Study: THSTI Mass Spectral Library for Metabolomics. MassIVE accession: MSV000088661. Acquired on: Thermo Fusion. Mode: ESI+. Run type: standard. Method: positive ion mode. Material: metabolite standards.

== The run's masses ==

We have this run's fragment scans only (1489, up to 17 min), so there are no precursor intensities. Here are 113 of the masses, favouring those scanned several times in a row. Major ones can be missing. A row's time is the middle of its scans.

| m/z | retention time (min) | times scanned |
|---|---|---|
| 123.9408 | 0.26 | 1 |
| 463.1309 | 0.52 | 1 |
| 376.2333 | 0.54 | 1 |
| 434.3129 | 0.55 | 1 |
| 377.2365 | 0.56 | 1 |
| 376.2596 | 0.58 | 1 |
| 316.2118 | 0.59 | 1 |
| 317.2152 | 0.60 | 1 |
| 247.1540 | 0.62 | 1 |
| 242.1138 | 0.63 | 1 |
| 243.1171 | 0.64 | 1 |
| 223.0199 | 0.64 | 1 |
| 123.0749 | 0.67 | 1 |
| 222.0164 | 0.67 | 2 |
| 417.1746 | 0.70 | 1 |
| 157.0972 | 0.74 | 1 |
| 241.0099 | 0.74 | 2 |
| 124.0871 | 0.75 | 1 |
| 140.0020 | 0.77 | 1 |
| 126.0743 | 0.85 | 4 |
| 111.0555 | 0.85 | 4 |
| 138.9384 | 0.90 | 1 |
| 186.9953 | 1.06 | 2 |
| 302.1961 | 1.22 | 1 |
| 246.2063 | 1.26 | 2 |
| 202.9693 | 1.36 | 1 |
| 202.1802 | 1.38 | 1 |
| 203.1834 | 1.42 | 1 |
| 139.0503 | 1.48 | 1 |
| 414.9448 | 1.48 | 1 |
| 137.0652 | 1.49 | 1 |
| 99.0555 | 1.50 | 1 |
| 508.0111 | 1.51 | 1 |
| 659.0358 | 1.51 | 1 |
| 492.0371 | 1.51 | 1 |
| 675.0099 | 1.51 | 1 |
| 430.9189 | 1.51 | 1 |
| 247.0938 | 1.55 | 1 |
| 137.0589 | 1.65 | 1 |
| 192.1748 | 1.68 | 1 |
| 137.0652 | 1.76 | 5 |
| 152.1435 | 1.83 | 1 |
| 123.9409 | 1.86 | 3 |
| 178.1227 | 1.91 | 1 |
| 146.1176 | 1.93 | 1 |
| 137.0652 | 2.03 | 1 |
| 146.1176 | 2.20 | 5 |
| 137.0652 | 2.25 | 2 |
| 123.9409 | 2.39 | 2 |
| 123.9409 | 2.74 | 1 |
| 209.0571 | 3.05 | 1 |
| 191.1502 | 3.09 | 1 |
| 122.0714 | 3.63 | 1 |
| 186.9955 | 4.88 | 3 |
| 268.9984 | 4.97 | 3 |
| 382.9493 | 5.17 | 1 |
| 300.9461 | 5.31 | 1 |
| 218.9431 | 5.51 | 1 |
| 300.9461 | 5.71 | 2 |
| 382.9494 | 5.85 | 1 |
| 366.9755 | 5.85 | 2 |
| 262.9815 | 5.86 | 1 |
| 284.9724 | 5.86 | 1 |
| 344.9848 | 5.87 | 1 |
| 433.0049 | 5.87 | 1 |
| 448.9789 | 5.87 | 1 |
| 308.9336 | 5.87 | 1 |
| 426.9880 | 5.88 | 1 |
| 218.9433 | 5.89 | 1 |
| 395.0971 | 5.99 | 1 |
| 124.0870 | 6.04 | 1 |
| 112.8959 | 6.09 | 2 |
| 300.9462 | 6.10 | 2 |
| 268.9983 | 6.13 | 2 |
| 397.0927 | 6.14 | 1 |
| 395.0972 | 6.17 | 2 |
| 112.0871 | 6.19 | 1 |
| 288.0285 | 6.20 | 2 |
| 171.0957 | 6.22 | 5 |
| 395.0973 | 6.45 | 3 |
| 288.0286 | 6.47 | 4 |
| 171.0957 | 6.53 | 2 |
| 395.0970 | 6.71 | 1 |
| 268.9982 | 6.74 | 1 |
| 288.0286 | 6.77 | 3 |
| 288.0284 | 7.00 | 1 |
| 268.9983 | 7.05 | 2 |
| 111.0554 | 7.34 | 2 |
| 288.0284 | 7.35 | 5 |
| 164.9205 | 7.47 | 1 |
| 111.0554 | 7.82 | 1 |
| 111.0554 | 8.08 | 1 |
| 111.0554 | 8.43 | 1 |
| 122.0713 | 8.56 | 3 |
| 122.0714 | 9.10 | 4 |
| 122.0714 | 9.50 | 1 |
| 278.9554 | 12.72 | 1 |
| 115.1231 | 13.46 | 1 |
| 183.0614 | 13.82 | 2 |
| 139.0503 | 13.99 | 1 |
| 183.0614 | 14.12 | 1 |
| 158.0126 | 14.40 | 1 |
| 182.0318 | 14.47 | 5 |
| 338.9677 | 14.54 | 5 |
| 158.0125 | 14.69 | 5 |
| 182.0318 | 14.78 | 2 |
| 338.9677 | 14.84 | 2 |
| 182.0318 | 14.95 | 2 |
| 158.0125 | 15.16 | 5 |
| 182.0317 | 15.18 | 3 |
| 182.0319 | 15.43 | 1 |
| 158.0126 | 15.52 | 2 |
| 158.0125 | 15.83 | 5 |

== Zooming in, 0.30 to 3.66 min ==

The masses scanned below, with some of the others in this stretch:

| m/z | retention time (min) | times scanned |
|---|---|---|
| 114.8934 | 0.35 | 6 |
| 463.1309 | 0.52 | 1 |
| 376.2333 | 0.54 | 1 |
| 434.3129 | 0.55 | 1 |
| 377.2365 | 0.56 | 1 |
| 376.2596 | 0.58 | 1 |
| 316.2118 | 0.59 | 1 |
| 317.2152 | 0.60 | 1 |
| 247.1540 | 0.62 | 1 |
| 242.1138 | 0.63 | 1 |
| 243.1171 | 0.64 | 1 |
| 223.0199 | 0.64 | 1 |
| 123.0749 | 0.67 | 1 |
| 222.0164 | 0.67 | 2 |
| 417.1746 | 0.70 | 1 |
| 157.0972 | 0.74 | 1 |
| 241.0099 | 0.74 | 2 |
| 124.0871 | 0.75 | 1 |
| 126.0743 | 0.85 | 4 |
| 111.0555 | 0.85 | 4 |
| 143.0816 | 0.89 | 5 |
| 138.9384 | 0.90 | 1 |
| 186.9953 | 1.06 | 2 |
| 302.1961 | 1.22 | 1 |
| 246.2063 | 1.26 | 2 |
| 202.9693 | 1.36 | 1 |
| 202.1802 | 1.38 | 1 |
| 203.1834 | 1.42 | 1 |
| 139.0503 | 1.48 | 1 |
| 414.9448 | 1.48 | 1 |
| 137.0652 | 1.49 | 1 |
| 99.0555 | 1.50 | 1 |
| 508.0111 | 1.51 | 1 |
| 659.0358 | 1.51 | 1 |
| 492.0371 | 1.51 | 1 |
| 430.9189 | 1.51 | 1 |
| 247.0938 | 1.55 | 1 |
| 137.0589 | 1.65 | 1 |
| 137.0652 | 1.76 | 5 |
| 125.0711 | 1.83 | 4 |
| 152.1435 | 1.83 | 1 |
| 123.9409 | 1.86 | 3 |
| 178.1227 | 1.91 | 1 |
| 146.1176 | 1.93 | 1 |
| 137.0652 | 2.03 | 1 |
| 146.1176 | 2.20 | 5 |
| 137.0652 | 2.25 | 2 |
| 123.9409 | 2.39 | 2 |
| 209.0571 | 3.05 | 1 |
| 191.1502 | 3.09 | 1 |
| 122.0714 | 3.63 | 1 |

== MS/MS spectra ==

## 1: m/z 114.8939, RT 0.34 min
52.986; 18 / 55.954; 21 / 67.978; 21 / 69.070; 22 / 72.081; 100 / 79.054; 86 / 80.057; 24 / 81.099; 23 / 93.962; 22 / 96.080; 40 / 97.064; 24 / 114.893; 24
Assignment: No formula scored well. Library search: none.

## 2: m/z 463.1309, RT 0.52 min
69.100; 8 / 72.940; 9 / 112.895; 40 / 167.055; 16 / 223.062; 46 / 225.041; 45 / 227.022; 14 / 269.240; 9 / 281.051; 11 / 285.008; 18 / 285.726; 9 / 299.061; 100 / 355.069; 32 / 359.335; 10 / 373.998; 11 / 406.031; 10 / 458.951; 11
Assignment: No formula scored well. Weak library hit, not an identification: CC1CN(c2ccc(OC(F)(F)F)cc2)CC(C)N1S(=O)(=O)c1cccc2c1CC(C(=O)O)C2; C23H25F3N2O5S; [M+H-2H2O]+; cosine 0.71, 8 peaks.

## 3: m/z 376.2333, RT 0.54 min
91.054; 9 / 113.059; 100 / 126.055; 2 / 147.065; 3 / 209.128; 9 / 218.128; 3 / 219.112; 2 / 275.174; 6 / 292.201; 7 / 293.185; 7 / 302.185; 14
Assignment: Ion formula probably C18H34NO7+. (p = 0.65).
Assigned peaks:
91.054 C7H7+
113.059 C6H9O2+
Ranked candidates for C18H30O7 [M+NH4]+:
35% C=CC(=O)OCC(C)OCC(C)OCC(C)OCC(C)OC(=O)C=C
3% C=CC(=O)OC(C)COC(C)COCC(C)OCC(C)OC(=O)C=C (in silico)
62% not listed

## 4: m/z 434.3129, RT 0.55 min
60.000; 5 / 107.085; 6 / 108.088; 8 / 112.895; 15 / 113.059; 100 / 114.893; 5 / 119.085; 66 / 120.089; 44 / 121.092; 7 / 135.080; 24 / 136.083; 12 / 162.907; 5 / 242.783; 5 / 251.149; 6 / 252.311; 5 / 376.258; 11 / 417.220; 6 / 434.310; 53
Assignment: Fragments with one fitting formula: 135.080 C9H11O+, 119.085 C9H11+, 113.059 C6H9O2+, 107.085 C8H11+. No formula scored well. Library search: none.

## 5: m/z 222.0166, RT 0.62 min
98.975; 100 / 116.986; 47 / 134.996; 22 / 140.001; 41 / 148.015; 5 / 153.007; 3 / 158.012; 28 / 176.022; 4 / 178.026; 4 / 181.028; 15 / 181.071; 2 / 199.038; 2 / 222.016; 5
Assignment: Ion formula probably C8H9KNO4+. This ion alone may not settle the call. Some main peaks are unassigned, so the spectrum may be mixed.

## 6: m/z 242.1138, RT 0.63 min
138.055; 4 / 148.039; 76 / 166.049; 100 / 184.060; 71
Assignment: Ion formula probably C10H16N3O4+. (p = 0.89).
Assigned peaks:
138.055 C7H8NO2+
148.039 C8H6NO2+
166.049 C8H8NO3+ (loss of C2H8N2O)
184.060 C8H10NO4+ (loss of C2H6N2)

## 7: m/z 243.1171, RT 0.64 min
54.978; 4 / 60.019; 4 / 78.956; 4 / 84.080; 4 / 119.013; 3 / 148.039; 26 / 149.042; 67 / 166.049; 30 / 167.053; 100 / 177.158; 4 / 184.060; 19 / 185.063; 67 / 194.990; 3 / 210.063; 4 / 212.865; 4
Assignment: Ion formula probably C10H16N3O4+. The selected precursor is its M+1 isotope peak.

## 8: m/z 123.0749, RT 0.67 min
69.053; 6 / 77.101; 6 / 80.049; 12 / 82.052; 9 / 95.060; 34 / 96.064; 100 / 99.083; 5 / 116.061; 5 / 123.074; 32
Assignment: Neutral losses: HCN to 96.064. No formula scored well. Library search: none.

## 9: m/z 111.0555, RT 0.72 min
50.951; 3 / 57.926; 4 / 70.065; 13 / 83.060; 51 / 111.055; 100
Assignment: Ion C5H7N2O+, likely [M+H]+ of C5H6N2O; structure open. (p = 0.76).
Assigned peaks:
83.060 C4H7N2+ (loss of CO)
111.055 C5H7N2O+ (precursor)

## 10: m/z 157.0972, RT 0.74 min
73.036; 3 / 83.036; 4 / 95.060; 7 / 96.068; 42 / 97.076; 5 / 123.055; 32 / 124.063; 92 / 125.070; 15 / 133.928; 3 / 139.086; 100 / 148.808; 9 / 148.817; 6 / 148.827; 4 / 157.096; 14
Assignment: Ion C7H13N2O2+, likely [M+H]+ of C7H12N2O2; structure open. (p = 0.75).
Assigned peaks:
95.060 C5H7N2+ (loss of C2H6O2)
97.076 C5H9N2+ (loss of C2H4O2)
123.055 C6H7N2O+
124.063 C6H8N2O+•
125.070 C6H9N2O+ (loss of CH4O)
139.086 C7H11N2O+ (loss of H2O)
157.096 C7H13N2O2+ (precursor)

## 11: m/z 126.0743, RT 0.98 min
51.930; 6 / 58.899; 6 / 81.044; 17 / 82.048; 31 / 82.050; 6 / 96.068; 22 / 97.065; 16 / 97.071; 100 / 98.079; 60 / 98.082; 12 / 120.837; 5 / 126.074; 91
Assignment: Ion formula C6H9N2O+; adduct and structure open. The selected precursor is its M+1 isotope peak.

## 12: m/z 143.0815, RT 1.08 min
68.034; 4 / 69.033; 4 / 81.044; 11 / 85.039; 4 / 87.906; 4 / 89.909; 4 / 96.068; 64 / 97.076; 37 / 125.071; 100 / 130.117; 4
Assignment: Ion C6H11N2O2+, likely [M+H]+ of C6H10N2O2; structure open. (p = 0.90).
Assigned peaks:
69.033 C4H5O+ (loss of C2H6N2O)
81.044 C4H5N2+ (loss of C2H6O2)
85.039 C3H5N2O+ (loss of C3H6O)
97.076 C5H9N2+ (loss of CH2O2)
125.071 C6H9N2O+ (loss of H2O)
Ranked candidates for C6H10N2O2 [M+H]+:
9% [5-(hydrazinylmethyl)furan-2-yl]methanol, NNCc1ccc(CO)o1
9% 1-(1-methylimidazol-4-yl)ethane-1,2-diol, Cn1cnc(C(O)CO)c1
82% not listed

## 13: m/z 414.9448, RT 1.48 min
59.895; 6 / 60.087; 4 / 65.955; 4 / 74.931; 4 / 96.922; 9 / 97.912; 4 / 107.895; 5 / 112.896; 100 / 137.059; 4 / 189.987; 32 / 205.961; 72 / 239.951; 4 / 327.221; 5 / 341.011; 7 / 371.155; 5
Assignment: Likely inorganic or metal-containing ion. (p = 0.65)

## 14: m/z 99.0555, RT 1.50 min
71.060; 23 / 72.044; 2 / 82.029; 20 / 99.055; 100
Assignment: Ion C4H7N2O+, likely [M+H]+ of C4H6N2O; structure open. (p = 0.91).
Assigned peaks:
71.060 C3H7N2+ (loss of CO)
72.044 C3H6NO+ (loss of HCN)
82.029 C4H4NO+ (loss of NH3)
99.055 C4H7N2O+ (precursor)
Ranked candidates for C4H6N2O [M+H]+:
14% 4-methyl-1,3-oxazol-5-amine, Cc1ncoc1N
86% not listed

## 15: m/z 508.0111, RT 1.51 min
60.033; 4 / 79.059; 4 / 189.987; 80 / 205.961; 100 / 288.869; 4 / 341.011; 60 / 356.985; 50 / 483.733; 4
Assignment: Likely inorganic or metal-containing ion. (p = 0.80)

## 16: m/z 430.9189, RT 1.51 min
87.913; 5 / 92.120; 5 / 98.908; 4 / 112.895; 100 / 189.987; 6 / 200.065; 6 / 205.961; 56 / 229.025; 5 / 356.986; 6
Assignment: Likely inorganic or metal-containing ion. (p = 0.65)

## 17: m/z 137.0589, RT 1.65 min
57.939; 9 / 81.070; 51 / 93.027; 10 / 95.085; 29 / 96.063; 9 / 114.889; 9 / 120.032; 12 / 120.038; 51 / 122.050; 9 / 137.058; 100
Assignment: Neutral losses: NH3 to 120.032. Fragments with one fitting formula: 81.070 C6H9+. No formula scored well. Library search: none.

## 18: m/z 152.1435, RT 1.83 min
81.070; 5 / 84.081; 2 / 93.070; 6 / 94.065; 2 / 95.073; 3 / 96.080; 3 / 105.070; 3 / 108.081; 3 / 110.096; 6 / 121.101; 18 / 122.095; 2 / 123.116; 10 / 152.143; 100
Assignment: Ion C10H18N+, likely [M+H]+ of C10H17N; structure open. (p = 0.70).
Assigned peaks:
81.070 C6H9+ (loss of C4H9N)
84.081 C5H10N+ (loss of C5H8)
93.070 C7H9+ (loss of C3H9N)
94.065 C6H8N+ (loss of C4H10)
96.080 C6H10N+ (loss of C4H8)
108.081 C7H10N+ (loss of C3H8)
110.096 C7H12N+ (loss of C3H6)
121.101 C9H13+ (loss of CH5N)
122.095 C8H12N+ (loss of C2H6)
123.116 C9H15+ (loss of CH3N)
152.143 C10H18N+ (precursor)

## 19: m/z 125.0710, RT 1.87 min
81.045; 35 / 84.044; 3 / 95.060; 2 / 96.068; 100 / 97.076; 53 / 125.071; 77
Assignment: Ion C6H9N2O+, likely [M+H]+ of C6H8N2O; structure open. (p = 0.98).
Assigned peaks:
81.045 C4H5N2+ (loss of C2H4O)
97.076 C5H9N2+ (loss of CO)
125.071 C6H9N2O+ (precursor)
Ranked candidates for C6H8N2O [M+H]+:
25% 2-(3-methylimidazol-4-yl)acetaldehyde, Cn1cncc1CC=O
19% Cn1cnc(CC=O)c1
3% 4-methylpyrazine-1-carbaldehyde, CN1C=CN(C=O)C=C1
53% not listed

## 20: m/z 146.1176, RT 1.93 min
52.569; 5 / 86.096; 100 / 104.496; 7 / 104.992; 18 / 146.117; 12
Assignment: Ion formula C7H16NO2+; adduct and structure open. (p = 0.98). Class: Carboxylic acids and derivatives. A better scan would help confirm this.
Assigned peaks:
86.096 C5H12N+ (loss of C2H4O2)
146.117 C7H16NO2+ (precursor)

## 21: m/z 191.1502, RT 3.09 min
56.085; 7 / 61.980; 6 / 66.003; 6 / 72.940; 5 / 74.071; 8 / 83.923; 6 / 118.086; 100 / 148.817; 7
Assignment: Fragments with one fitting formula: 118.086 C5H12NO2+, 74.071 C2H8N3+. Formula candidates: C7H19N4O2+ 0.19. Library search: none.

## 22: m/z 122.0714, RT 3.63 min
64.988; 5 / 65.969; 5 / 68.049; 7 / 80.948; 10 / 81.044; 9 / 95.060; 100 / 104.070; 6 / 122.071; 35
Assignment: Ion C6H8N3+, likely [M+H]+ of C6H7N3; structure open. (p = 0.96).
Assigned peaks:
68.049 C4H6N+ (loss of C2H2N2)
81.044 C4H5N2+ (loss of C2H3N)
95.060 C5H7N2+ (loss of HCN)
122.071 C6H8N3+ (precursor)

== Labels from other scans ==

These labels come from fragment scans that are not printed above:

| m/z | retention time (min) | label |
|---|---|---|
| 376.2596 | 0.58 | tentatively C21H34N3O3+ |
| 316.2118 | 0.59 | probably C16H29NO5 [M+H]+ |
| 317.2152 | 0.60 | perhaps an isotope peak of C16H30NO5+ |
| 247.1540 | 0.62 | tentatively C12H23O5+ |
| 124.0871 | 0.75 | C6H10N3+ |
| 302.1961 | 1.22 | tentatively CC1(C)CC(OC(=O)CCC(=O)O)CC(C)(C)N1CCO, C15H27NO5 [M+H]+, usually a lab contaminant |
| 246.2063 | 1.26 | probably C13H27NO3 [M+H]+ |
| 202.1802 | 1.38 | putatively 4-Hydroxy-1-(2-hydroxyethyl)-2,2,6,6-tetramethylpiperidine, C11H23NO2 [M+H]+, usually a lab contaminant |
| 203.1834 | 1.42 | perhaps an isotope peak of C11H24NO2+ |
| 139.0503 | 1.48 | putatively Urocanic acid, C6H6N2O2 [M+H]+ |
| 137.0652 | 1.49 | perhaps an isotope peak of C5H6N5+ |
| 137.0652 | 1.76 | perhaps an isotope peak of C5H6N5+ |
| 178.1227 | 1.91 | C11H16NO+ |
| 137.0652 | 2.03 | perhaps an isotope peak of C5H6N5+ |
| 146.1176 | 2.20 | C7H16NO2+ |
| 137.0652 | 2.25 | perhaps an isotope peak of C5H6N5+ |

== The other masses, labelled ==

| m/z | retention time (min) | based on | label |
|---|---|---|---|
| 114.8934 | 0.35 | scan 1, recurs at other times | unlabelled (perhaps background, or a peak's tail) |
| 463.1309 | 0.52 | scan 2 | unlabelled |
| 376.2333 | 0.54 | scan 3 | tentatively C18H34NO7+ |
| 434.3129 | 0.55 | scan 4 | unlabelled |
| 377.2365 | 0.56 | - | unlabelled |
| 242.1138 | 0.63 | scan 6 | tentatively C10H16N3O4+ |
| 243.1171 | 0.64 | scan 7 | perhaps an isotope peak of C10H16N3O4+ |
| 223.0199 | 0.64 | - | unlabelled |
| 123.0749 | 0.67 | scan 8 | unlabelled |
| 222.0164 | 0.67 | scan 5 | tentatively C8H9KNO4+ (the spectrum may be mixed) |
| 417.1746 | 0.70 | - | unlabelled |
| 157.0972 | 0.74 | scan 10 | probably C7H12N2O2 [M+H]+ |
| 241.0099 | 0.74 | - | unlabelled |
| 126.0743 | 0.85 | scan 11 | perhaps an isotope peak of C6H9N2O+ |
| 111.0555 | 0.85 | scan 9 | probably C5H6N2O [M+H]+ |
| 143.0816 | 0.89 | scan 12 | probably C6H10N2O2 [M+H]+ |
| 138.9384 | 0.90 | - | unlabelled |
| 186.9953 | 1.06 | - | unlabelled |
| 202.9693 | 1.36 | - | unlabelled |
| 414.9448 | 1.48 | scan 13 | probably an inorganic or metal-containing ion |
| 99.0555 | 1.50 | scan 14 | probably C4H6N2O [M+H]+ |
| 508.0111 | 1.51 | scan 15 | probably an inorganic or metal-containing ion |
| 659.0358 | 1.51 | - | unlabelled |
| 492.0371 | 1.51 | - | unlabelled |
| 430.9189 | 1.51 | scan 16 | probably an inorganic or metal-containing ion |
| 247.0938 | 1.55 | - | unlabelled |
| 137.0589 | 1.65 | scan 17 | unlabelled |
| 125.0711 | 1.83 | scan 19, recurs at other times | probably C6H8N2O [M+H]+ (perhaps background, or a peak's tail) |
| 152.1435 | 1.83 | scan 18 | probably C10H17N [M+H]+ |
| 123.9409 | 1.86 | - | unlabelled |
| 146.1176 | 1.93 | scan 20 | probably C7H16NO2+ |
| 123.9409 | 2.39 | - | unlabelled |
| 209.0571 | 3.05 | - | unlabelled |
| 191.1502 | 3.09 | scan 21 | unlabelled |
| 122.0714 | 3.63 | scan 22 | probably C6H7N3 [M+H]+ |